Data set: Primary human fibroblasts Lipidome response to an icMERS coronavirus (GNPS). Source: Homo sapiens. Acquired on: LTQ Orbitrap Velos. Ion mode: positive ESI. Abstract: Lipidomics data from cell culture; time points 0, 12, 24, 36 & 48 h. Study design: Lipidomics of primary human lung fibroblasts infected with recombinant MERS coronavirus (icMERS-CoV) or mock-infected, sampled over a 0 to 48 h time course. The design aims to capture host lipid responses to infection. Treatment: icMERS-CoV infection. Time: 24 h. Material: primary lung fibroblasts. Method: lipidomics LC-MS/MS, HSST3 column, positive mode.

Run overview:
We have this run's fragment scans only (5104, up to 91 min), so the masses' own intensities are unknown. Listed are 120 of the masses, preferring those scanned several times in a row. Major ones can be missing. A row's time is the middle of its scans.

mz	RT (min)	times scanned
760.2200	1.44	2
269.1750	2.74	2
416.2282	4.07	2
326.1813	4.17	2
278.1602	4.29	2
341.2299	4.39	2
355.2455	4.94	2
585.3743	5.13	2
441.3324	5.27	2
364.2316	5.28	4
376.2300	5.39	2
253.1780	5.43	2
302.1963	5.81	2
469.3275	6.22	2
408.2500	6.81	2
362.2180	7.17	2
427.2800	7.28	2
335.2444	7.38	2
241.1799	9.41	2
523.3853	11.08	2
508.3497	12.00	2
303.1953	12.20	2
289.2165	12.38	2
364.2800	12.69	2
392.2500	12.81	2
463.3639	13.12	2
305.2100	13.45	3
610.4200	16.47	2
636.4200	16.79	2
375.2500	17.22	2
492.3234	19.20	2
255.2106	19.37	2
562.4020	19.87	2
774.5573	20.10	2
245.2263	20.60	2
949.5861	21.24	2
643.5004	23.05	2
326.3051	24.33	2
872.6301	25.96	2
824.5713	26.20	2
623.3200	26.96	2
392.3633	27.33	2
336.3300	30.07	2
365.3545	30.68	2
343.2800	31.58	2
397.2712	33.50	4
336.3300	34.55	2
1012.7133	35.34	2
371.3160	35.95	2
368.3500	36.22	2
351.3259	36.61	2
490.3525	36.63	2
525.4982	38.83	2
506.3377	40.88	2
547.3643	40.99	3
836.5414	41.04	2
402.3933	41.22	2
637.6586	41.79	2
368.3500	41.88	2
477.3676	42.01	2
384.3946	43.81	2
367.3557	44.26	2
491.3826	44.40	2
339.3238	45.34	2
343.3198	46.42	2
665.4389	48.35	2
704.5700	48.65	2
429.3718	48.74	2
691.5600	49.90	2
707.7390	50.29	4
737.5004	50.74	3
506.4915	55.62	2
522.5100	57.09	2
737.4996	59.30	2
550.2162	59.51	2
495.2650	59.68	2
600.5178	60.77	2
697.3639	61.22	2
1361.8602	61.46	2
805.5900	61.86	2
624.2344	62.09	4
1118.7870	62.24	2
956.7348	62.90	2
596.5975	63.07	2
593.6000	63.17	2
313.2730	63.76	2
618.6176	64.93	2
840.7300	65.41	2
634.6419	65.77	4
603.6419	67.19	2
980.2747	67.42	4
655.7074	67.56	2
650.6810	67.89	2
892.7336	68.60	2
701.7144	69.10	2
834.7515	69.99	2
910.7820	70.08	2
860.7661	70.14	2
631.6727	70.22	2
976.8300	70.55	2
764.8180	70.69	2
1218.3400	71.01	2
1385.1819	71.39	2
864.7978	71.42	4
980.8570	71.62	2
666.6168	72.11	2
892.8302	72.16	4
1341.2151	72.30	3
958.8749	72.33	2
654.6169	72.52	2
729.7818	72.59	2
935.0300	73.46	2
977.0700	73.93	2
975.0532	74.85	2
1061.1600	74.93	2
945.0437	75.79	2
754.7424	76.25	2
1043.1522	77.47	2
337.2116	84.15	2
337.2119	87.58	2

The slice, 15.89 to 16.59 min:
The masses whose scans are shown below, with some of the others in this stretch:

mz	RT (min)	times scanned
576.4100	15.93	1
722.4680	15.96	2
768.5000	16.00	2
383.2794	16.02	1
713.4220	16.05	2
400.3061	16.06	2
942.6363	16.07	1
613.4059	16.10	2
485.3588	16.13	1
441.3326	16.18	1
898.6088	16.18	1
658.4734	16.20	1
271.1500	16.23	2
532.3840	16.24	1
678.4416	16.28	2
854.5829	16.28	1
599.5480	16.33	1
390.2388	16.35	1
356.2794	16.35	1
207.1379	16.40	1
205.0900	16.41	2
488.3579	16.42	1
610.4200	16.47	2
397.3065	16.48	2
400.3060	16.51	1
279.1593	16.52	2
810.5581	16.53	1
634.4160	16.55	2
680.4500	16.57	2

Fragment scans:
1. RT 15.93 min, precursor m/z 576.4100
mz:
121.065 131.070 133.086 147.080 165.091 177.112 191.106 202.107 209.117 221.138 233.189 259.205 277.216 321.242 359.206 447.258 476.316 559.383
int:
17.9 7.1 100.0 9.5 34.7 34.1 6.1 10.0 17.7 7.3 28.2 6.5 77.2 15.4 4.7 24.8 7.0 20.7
Tentatively Anapoe-X-114, CC(C)(C)CC(C)(C)c1ccc(OCCOCCOCCOCCOCCOCCOCCOCCO)cc1 or a related isomer (C30H54O9, [M+NH4]+). (p = 0.52). Class: Benzene and substituted derivatives.
Ranked candidates for C30H54O9 [M+NH4]+: Anapoe-X-114, CC(C)(C)CC(C)(C)c1ccc(OCCOCCOCCOCCOCCOCCOCCOCCO)cc1 (0.36) | not listed (0.64)
Assigned peaks: 121.065 C8H9O+ | 131.070 C6H11O3+ | 133.086 C6H13O3+ | 147.080 C10H11O+ | 165.091 C10H13O2+ | 177.112 C8H17O4+ | 191.106 C12H15O2+ | 202.107 C9H16NO4+ | 209.117 C12H17O3+ | 221.138 C10H21O5+ | 233.189 C16H25O+ | 259.205 C18H27O+ | 277.216 C18H29O2+ | 359.206 C18H31O7+ | 447.258 C22H39O9+ | 559.383 C30H55O9+

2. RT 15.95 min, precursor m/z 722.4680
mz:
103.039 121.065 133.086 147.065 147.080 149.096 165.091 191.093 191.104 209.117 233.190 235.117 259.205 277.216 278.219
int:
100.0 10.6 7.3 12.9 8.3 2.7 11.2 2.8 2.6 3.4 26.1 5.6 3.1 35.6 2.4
Tentatively CCCCCCCCc1ccc(OCCOCCOCCOCCOCCOCCOCCOCCOCCOCCOCC(=O)O)cc1 or a related isomer (C36H64O13, [M+NH4]+). (p = 0.51).
Assigned peaks: 103.039 C4H7O3+ | 121.065 C8H9O+ | 133.086 C6H13O3+ | 147.065 C6H11O4+ | 147.080 C10H11O+ | 165.091 C10H13O2+ | 233.190 C16H25O+ | 235.117 C10H19O6+ | 277.216 C18H29O2+

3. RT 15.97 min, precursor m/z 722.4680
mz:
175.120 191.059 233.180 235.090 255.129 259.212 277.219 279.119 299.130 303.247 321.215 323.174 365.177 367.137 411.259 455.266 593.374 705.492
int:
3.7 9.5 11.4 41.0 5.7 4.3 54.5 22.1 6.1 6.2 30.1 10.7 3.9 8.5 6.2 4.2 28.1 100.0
Ion formula C36H68NO13+; adduct and structure open. This scan alone may not settle the call. Much of the strong signal is not assigned to this ion.

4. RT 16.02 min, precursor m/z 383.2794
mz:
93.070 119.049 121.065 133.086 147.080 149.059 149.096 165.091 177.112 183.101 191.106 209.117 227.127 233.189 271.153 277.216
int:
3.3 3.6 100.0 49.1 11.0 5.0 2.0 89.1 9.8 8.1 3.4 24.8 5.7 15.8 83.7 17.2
Tentatively Triton X-45(n=4), CC(C)(C)CC(C)(C)c1ccc(OCCOCCOCCOCCO)cc1 or a related isomer (C22H38O5, [M+H]+). (p = 0.53). Class: Benzene and substituted derivatives.
Ranked candidates for C22H38O5 [M+H]+: Triton X-45(n=4), CC(C)(C)CC(C)(C)c1ccc(OCCOCCOCCOCCO)cc1 (0.44) | not listed (0.56)
Assigned peaks: 121.065 C8H9O+ | 147.080 C10H11O+ | 149.059 C9H9O2+ | 165.091 C10H13O2+ | 183.101 C10H15O3+ | 209.117 C12H17O3+ | 227.127 C12H19O4+ | 233.189 C16H25O+ | 271.153 C14H23O5+ | 277.216 C18H29O2+

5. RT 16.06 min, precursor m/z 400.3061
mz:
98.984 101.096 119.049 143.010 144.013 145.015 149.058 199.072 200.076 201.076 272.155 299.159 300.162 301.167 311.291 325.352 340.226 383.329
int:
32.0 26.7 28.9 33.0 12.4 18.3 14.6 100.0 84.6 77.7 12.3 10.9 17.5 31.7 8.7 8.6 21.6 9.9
Best ion formula, uncertain: C22H42NO5+. This scan alone may not settle the call. Much of the strong signal is not assigned to this ion.

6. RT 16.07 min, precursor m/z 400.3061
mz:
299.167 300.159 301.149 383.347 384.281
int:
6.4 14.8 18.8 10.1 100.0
Best ion formula, uncertain: C22H42NO5+. This scan alone may not settle the call. Much of the strong signal is not assigned to this ion.

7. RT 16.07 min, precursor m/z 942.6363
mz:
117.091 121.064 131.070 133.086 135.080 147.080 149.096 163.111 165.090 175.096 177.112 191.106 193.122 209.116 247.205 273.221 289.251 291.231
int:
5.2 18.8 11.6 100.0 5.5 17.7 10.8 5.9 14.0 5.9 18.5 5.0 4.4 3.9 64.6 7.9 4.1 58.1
Tentatively CCCCCCCCCc1ccc(OCCOCCOCCOCCOCCOCCOCCOCCOCCOCCOCCOCCOCCOCCOCCOCCO)cc1 or a related isomer (C47H88O17, [M+NH4]+). (p = 0.51).
Ranked candidates for C47H88O17 [M+NH4]+: CCCCCCCCCc1ccc(OCCOCCOCCOCCOCCOCCOCCOCCOCCOCCOCCOCCOCCOCCOCCOCCO)cc1 (0.19) | CCCCCC(C)(CC)c1ccc(OCCOCCOCCOCCOCCOCCOCCOCCOCCOCCOCCOCCOCCOCCOCCOCCO)cc1 (0.05) | CCCCCCC(C)(C)c1ccc(OCCOCCOCCOCCOCCOCCOCCOCCOCCOCCOCCOCCOCCOCCOCCOCCO)cc1 (0.04) | CCCC(C)(CC(C)C)c1ccc(OCCOCCOCCOCCOCCOCCOCCOCCOCCOCCOCCOCCOCCOCCOCCOCCO)cc1 (0.03) | not listed (0.69)
Assigned peaks: 117.091 C6H13O2+ | 121.064 C8H9O+ | 131.070 C6H11O3+ | 133.086 C6H13O3+ | 135.080 C9H11O+ | 147.080 C10H11O+ | 149.096 C10H13O+ | 163.111 C11H15O+ | 165.090 C10H13O2+ | 175.096 C8H15O4+ | 177.112 C8H17O4+ | 191.106 C12H15O2+ | 193.122 C12H17O2+ | 247.205 C17H27O+ | 273.221 C19H29O+ | 289.251 C20H33O+ | 291.231 C19H31O2+

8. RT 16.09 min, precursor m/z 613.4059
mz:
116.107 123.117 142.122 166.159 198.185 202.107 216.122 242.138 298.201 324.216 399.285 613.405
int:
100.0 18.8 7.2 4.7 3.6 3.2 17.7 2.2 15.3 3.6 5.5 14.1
Likely formula C32H56N2O9 ([M+H]+, ion C32H57N2O9+). (p = 0.77).
Assigned peaks: 116.107 C6H14NO+ | 123.117 C9H15+ | 142.122 C8H16NO+ | 166.159 C11H20N+ | 216.122 C10H18NO4+ | 298.201 C16H28NO4+ | 399.285 C21H39N2O5+ | 613.405 C32H57N2O9+ precursor

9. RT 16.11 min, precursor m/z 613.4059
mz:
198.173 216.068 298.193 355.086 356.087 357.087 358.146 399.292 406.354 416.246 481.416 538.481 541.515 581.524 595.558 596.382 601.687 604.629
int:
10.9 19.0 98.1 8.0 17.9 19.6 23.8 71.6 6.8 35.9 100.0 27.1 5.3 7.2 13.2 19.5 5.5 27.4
Best ion formula, uncertain: C32H57N2O9+. This scan alone may not settle the call.

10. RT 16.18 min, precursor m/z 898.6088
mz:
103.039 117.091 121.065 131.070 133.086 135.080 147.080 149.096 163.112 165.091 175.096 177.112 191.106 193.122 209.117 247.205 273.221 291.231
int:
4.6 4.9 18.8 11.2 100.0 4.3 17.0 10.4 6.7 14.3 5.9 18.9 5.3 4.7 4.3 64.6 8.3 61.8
Tentatively CCCCCCCCCc1ccc(OCCOCCOCCOCCOCCOCCOCCOCCOCCOCCOCCOCCOCCOCCOCCO)cc1 or a related isomer (C45H84O16, [M+NH4]+). (p = 0.52).
Ranked candidates for C45H84O16 [M+NH4]+: CCCCCCCCCc1ccc(OCCOCCOCCOCCOCCOCCOCCOCCOCCOCCOCCOCCOCCOCCOCCO)cc1 (0.13) | CCCCCC(C)(CC)c1ccc(OCCOCCOCCOCCOCCOCCOCCOCCOCCOCCOCCOCCOCCOCCOCCO)cc1 (0.04) | not listed (0.83)
Assigned peaks: 103.039 C4H7O3+ | 117.091 C6H13O2+ | 121.065 C8H9O+ | 131.070 C6H11O3+ | 133.086 C6H13O3+ | 135.080 C9H11O+ | 147.080 C10H11O+ | 149.096 C10H13O+ | 163.112 C11H15O+ | 165.091 C10H13O2+ | 175.096 C8H15O4+ | 177.112 C8H17O4+ | 191.106 C12H15O2+ | 193.122 C12H17O2+ | 209.117 C12H17O3+ | 247.205 C17H27O+ | 273.221 C19H29O+ | 291.231 C19H31O2+

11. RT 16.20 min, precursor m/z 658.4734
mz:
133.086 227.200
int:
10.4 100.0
Likely formula C32H64O12 ([M+NH4]+, ion C32H68NO12+). (p = 0.84).
Ranked candidates for C32H64O12 [M+NH4]+: CCCCCCCCCCCC(=O)OCCOCCOCCOCCOCCOCCOCCOCCOCCOCCO (0.53) | not listed (0.47)
Assigned peaks: 133.086 C6H13O3+ | 227.200 C14H27O2+

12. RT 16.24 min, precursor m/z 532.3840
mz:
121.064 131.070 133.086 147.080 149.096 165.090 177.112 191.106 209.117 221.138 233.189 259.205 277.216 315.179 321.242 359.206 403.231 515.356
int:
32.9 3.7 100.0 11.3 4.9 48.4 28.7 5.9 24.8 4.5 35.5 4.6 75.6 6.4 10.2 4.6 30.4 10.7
Tentatively CC(C)(C)CC(C)(C)c1ccc(OCCOCCOCCOCCOCCOCCOCCO)cc1 or a related isomer (C28H50O8, [M+NH4]+). (p = 0.52). Class: Benzene and substituted derivatives.
Ranked candidates for C28H50O8 [M+NH4]+: CC(C)(C)CC(C)(C)c1ccc(OCCOCCOCCOCCOCCOCCOCCO)cc1 (0.43) | not listed (0.57)
Assigned peaks: 121.064 C8H9O+ | 147.080 C10H11O+ | 149.096 C10H13O+ | 165.090 C10H13O2+ | 191.106 C12H15O2+ | 209.117 C12H17O3+ | 233.189 C16H25O+ | 259.205 C18H27O+ | 277.216 C18H29O2+ | 315.179 C16H27O6+ | 359.206 C18H31O7+ | 403.231 C20H35O8+ | 515.356 C28H51O8+

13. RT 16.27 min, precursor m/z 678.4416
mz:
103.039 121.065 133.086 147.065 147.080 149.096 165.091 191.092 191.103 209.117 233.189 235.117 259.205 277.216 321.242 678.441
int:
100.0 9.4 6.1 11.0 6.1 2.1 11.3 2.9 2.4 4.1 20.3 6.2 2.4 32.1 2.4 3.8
Likely formula C34H60O12 ([M+NH4]+, ion C34H64NO12+). (p = 0.99).
Ranked candidates for C34H60O12 [M+NH4]+: CC(C)(C)CC(C)(C)c1ccc(OCCOCCOCCOCCOCCOCCOCCOCCOCCOCC(=O)O)cc1 (in silico) (0.14) | CCCCCCCCc1ccc(OCCOCCOCCOCCOCCOCCOCCOCCOCCOCC(=O)O)cc1 (0.14) | not listed (0.72)
Assigned peaks: 103.039 C4H7O3+ | 121.065 C8H9O+ | 133.086 C6H13O3+ | 147.065 C6H11O4+ | 147.080 C10H11O+ | 165.091 C10H13O2+ | 209.117 C12H17O3+ | 233.189 C16H25O+ | 235.117 C10H19O6+ | 277.216 C18H29O2+ | 678.441 C34H64NO12+ precursor

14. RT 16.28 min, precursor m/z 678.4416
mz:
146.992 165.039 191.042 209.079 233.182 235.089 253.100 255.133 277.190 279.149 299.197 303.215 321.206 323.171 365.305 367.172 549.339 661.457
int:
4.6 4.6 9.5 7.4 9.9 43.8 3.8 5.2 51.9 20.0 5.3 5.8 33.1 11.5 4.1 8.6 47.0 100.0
Ion formula C34H64NO12+; adduct and structure open. This scan alone may not settle the call.

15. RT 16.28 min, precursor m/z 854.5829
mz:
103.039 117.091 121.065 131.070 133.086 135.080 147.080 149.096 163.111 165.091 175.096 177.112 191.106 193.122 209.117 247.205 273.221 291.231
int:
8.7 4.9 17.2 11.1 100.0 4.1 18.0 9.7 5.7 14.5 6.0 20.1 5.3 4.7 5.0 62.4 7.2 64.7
Tentatively CCCCCCCCCc1ccc(OCCOCCOCCOCCOCCOCCOCCOCCOCCOCCOCCOCCOCCOCCO)cc1 or a related isomer (C43H80O15, [M+NH4]+). (p = 0.52). Class: Phenol ethers.
Ranked candidates for C43H80O15 [M+NH4]+: CCCCCCCCCc1ccc(OCCOCCOCCOCCOCCOCCOCCOCCOCCOCCOCCOCCOCCOCCO)cc1 (0.12) | CCC(C)CCC(CC)c1ccc(OCCOCCOCCOCCOCCOCCOCCOCCOCCOCCOCCOCCOCCOCCO)cc1 (0.04) | CCCCCCC(C)(C)c1ccc(OCCOCCOCCOCCOCCOCCOCCOCCOCCOCCOCCOCCOCCOCCO)cc1 (0.03) | not listed (0.81)
Assigned peaks: 103.039 C4H7O3+ | 117.091 C6H13O2+ | 121.065 C8H9O+ | 131.070 C6H11O3+ | 133.086 C6H13O3+ | 135.080 C9H11O+ | 147.080 C10H11O+ | 149.096 C10H13O+ | 163.111 C11H15O+ | 165.091 C10H13O2+ | 175.096 C8H15O4+ | 177.112 C8H17O4+ | 191.106 C12H15O2+ | 193.122 C12H17O2+ | 209.117 C12H17O3+ | 247.205 C17H27O+ | 273.221 C19H29O+ | 291.231 C19H31O2+

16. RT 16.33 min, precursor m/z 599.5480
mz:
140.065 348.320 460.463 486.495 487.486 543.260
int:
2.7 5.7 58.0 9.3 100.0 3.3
Likely formula C35H66N8 ([M+H]+, ion C35H67N8+). This scan alone may not settle the call. (p = 0.79).
Ranked candidates for C35H66N8 [M+H]+: CC(C)(C)CC(C)(C)Nc1nc2nc(n1)N(C1CC(C)(C)NC(C)(C)C1)CCCCCCN2C1CC(C)(C)NC(C)(C)C1 (0.20) | Cc1nc(NC2CCCCC2)nc(N(CCCCCCN(C)C2CC(C)(C)NC(C)(C)C2)C2CC(C)(C)NC(C)(C)C2)n1 (0.05) | not listed (0.75)
Assigned peaks: 460.463 C30H58N3+

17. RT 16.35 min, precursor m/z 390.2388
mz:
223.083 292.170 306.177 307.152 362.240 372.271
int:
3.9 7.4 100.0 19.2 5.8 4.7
Best ion formula, uncertain: C21H32N3O4+. This scan alone may not settle the call. Much of the strong signal is not assigned to this ion.

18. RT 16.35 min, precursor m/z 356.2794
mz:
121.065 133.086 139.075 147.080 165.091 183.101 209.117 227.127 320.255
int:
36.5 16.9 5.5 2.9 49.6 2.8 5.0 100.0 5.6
Tentatively CC(C)(C)CC(C)(C)c1ccc(OCCOCCOCCO)cc1 or a related isomer (C20H34O4, [M+NH4]+). (p = 0.52). Class: Benzene and substituted derivatives.
Ranked candidates for C20H34O4 [M+NH4]+: CC(C)(C)CC(C)(C)c1ccc(OCCOCCOCCO)cc1 (0.38) | CCCCCC(C)(C)c1ccc(OCCOCCOCCO)cc1 (0.06) | not listed (0.56)
Assigned peaks: 121.065 C8H9O+ | 139.075 C8H11O2+ | 165.091 C10H13O2+ | 227.127 C12H19O4+

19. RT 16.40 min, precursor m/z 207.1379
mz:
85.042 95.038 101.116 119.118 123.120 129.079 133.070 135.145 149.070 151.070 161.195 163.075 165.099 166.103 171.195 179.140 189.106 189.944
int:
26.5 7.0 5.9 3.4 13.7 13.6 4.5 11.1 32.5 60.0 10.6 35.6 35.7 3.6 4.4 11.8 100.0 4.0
Best ion formula, uncertain: C13H19O2+. This scan alone may not settle the call. Much of the strong signal is not assigned to this ion.

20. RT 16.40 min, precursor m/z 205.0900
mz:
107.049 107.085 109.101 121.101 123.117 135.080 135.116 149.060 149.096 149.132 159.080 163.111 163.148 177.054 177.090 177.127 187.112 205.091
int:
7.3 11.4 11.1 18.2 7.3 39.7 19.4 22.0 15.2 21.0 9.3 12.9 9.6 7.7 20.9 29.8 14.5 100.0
Best ion formula, uncertain: C9H17O3S+. The call may need more than this one scan.

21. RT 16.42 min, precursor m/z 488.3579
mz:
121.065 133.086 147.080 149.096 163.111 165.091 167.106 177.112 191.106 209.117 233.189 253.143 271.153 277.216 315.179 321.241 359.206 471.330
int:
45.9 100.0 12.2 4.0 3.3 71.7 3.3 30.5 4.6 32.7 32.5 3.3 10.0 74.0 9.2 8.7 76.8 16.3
Tentatively CC(C)(C)CC(C)(C)c1ccc(OCCOCCOCCOCCOCCOCCO)cc1 or a related isomer (C26H46O7, [M+NH4]+). (p = 0.53). Class: Benzene and substituted derivatives.
Ranked candidates for C26H46O7 [M+NH4]+: CC(C)(C)CC(C)(C)c1ccc(OCCOCCOCCOCCOCCOCCO)cc1 (0.42) | not listed (0.58)
Assigned peaks: 121.065 C8H9O+ | 147.080 C10H11O+ | 149.096 C10H13O+ | 165.091 C10H13O2+ | 191.106 C12H15O2+ | 209.117 C12H17O3+ | 233.189 C16H25O+ | 271.153 C14H23O5+ | 315.179 C16H27O6+ | 359.206 C18H31O7+ | 471.330 C26H47O7+

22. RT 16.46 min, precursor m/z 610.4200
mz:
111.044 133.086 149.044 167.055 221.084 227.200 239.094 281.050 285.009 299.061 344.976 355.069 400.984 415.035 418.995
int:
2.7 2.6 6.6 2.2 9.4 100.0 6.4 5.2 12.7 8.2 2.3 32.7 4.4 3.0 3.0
Likely siloxane background ion. (p = 0.95)

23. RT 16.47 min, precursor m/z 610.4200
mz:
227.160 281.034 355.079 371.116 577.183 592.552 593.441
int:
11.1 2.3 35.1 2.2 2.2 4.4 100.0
Likely siloxane background ion. This scan alone may not settle the call. (p = 0.93)

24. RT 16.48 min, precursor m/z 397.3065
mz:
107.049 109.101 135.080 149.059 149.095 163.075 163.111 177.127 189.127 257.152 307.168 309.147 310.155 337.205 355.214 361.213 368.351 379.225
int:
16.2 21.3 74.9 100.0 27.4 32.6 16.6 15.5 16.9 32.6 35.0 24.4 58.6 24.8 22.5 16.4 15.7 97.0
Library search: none. Formula: undetermined. Small ions: 109.101 C8H13+.

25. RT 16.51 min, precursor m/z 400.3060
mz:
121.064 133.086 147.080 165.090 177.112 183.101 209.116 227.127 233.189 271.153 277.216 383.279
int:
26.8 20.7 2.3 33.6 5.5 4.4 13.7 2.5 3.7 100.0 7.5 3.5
Tentatively Triton X-45(n=4), CC(C)(C)CC(C)(C)c1ccc(OCCOCCOCCOCCO)cc1 or a related isomer (C22H38O5, [M+NH4]+). (p = 0.52).
Ranked candidates for C22H38O5 [M+NH4]+: Triton X-45(n=4), CC(C)(C)CC(C)(C)c1ccc(OCCOCCOCCOCCO)cc1 (0.43) | CCCCCC(C)(C)c1ccc(OCCOCCOCCOCCO)cc1 (0.04) | not listed (0.53)
Assigned peaks: 121.064 C8H9O+ | 165.090 C10H13O2+ | 183.101 C10H15O3+ | 209.116 C12H17O3+ | 271.153 C14H23O5+

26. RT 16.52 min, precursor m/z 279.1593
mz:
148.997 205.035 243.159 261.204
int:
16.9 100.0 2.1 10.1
Ion formula C16H23O4+; adduct and structure open. This scan alone may not settle the call. Much of the strong signal is not assigned to this ion.

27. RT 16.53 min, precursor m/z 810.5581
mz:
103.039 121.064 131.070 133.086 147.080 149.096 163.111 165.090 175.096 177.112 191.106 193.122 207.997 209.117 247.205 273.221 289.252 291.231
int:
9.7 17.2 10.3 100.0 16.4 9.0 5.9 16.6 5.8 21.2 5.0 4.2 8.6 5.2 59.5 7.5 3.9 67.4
Tentatively CCCCCCCCCc1ccc(OCCOCCOCCOCCOCCOCCOCCOCCOCCOCCOCCOCCOCCO)cc1 or a related isomer (C41H76O14, [M+NH4]+). (p = 0.53). Class: Phenol ethers.
Ranked candidates for C41H76O14 [M+NH4]+: CCCCCCCCCc1ccc(OCCOCCOCCOCCOCCOCCOCCOCCOCCOCCOCCOCCOCCO)cc1 (0.22) | CCC(C)CCC(CC)c1ccc(OCCOCCOCCOCCOCCOCCOCCOCCOCCOCCOCCOCCOCCO)cc1 (0.06) | CCCCCCC(C)(C)c1ccc(OCCOCCOCCOCCOCCOCCOCCOCCOCCOCCOCCOCCOCCO)cc1 (0.05) | CCCCCC(C)(CC)c1ccc(OCCOCCOCCOCCOCCOCCOCCOCCOCCOCCOCCOCCOCCO)cc1 (0.04) | not listed (0.63)
Assigned peaks: 103.039 C4H7O3+ | 121.064 C8H9O+ | 131.070 C6H11O3+ | 133.086 C6H13O3+ | 147.080 C10H11O+ | 149.096 C10H13O+ | 163.111 C11H15O+ | 165.090 C10H13O2+ | 175.096 C8H15O4+ | 177.112 C8H17O4+ | 191.106 C12H15O2+ | 193.122 C12H17O2+ | 209.117 C12H17O3+ | 247.205 C17H27O+ | 273.221 C19H29O+ | 291.231 C19H31O2+

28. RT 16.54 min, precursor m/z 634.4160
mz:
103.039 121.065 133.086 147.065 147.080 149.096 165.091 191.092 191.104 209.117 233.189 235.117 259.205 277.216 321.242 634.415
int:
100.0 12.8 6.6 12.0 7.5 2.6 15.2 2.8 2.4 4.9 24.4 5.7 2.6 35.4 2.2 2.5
Likely formula C32H56O11 ([M+NH4]+, ion C32H60NO11+). (p = 0.92).
Ranked candidates for C32H56O11 [M+NH4]+: CC(C)(C)CC(C)(C)c1ccc(OCCOCCOCCOCCOCCOCCOCCOCCOCC(=O)O)cc1 (in silico) (0.16) | CCCCCCCCc1ccc(OCCOCCOCCOCCOCCOCCOCCOCCOCC(=O)O)cc1 (0.07) | CCCCCCCCc1ccccc1OCCOCCOCCOCCOCCOCCOCCOCCOCC(=O)O (0.04) | not listed (0.73)
Assigned peaks: 103.039 C4H7O3+ | 121.065 C8H9O+ | 133.086 C6H13O3+ | 147.065 C6H11O4+ | 147.080 C10H11O+ | 165.091 C10H13O2+ | 209.117 C12H17O3+ | 233.189 C16H25O+ | 235.117 C10H19O6+ | 277.216 C18H29O2+ | 634.415 C32H60NO11+ precursor

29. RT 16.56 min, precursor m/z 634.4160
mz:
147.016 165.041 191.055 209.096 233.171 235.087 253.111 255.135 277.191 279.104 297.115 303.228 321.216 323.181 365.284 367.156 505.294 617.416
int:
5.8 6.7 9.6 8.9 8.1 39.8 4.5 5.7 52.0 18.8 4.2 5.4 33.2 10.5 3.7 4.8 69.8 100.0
Ion formula C32H60NO11+; adduct and structure open. This scan alone may not settle the call.

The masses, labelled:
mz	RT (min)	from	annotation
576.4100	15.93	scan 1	tentatively Anapoe-X-114 or an isomer, C30H54O9 [M+NH4]+, usually a lab contaminant
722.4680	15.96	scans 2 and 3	tentatively CCCCCCCCc1ccc(OCCOCCOCCOCCOCCOCCOCCOCCOCCOCCOCC(=O)O)cc1 or an isomer, C36H64O13 [M+NH4]+, usually a lab contaminant
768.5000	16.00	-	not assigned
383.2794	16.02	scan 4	tentatively Triton X-45(n=4) or an isomer, C22H38O5 [M+H]+, usually a lab contaminant
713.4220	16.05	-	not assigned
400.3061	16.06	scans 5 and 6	tentatively C22H42NO5+ (the spectrum may be mixed), in a PEG-type series, so probably a contaminant
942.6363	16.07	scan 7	tentatively CCCCCCCCCc1ccc(OCCOCCOCCOCCOCCOCCOCCOCCOCCOCCOCCOCCOCCOCCOCCOCCO)cc1 or an isomer, C47H88O17 [M+NH4]+, usually a lab contaminant
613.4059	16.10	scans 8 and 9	probably C32H56N2O9 [M+H]+
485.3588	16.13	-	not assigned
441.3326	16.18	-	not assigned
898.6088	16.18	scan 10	tentatively CCCCCCCCCc1ccc(OCCOCCOCCOCCOCCOCCOCCOCCOCCOCCOCCOCCOCCOCCOCCO)cc1 or an isomer, C45H84O16 [M+NH4]+, usually a lab contaminant
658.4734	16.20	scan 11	probably C32H64O12 [M+NH4]+
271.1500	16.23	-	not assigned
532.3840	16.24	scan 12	tentatively CC(C)(C)CC(C)(C)c1ccc(OCCOCCOCCOCCOCCOCCOCCO)cc1 or an isomer, C28H50O8 [M+NH4]+, usually a lab contaminant
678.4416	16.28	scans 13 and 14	probably C34H60O12 [M+NH4]+, in a PEG-type series, so probably a contaminant
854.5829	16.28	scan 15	tentatively CCCCCCCCCc1ccc(OCCOCCOCCOCCOCCOCCOCCOCCOCCOCCOCCOCCOCCOCCO)cc1 or an isomer, C43H80O15 [M+NH4]+, usually a lab contaminant
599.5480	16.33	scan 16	probably C35H66N8 [M+H]+
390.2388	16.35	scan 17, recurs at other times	tentatively C21H32N3O4+ (the spectrum may be mixed) (perhaps background, or a peak's tail)
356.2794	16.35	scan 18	tentatively CC(C)(C)CC(C)(C)c1ccc(OCCOCCOCCO)cc1 or an isomer, C20H34O4 [M+NH4]+, usually a lab contaminant
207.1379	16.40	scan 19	tentatively C13H19O2+ (the spectrum may be mixed)
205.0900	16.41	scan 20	tentatively C9H17O3S+
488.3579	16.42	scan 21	tentatively CC(C)(C)CC(C)(C)c1ccc(OCCOCCOCCOCCOCCOCCO)cc1 or an isomer, C26H46O7 [M+NH4]+, usually a lab contaminant
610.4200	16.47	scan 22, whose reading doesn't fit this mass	not assigned
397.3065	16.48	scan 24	not assigned
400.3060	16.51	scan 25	tentatively Triton X-45(n=4) or an isomer, C22H38O5 [M+NH4]+, usually a lab contaminant
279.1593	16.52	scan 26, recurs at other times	probably C16H23O4+ (the spectrum may be mixed) (perhaps background, or a peak's tail)
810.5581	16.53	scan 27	tentatively CCCCCCCCCc1ccc(OCCOCCOCCOCCOCCOCCOCCOCCOCCOCCOCCOCCOCCO)cc1 or an isomer, C41H76O14 [M+NH4]+, usually a lab contaminant
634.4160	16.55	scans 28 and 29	probably C32H56O11 [M+NH4]+, in a PEG-type series, so probably a contaminant
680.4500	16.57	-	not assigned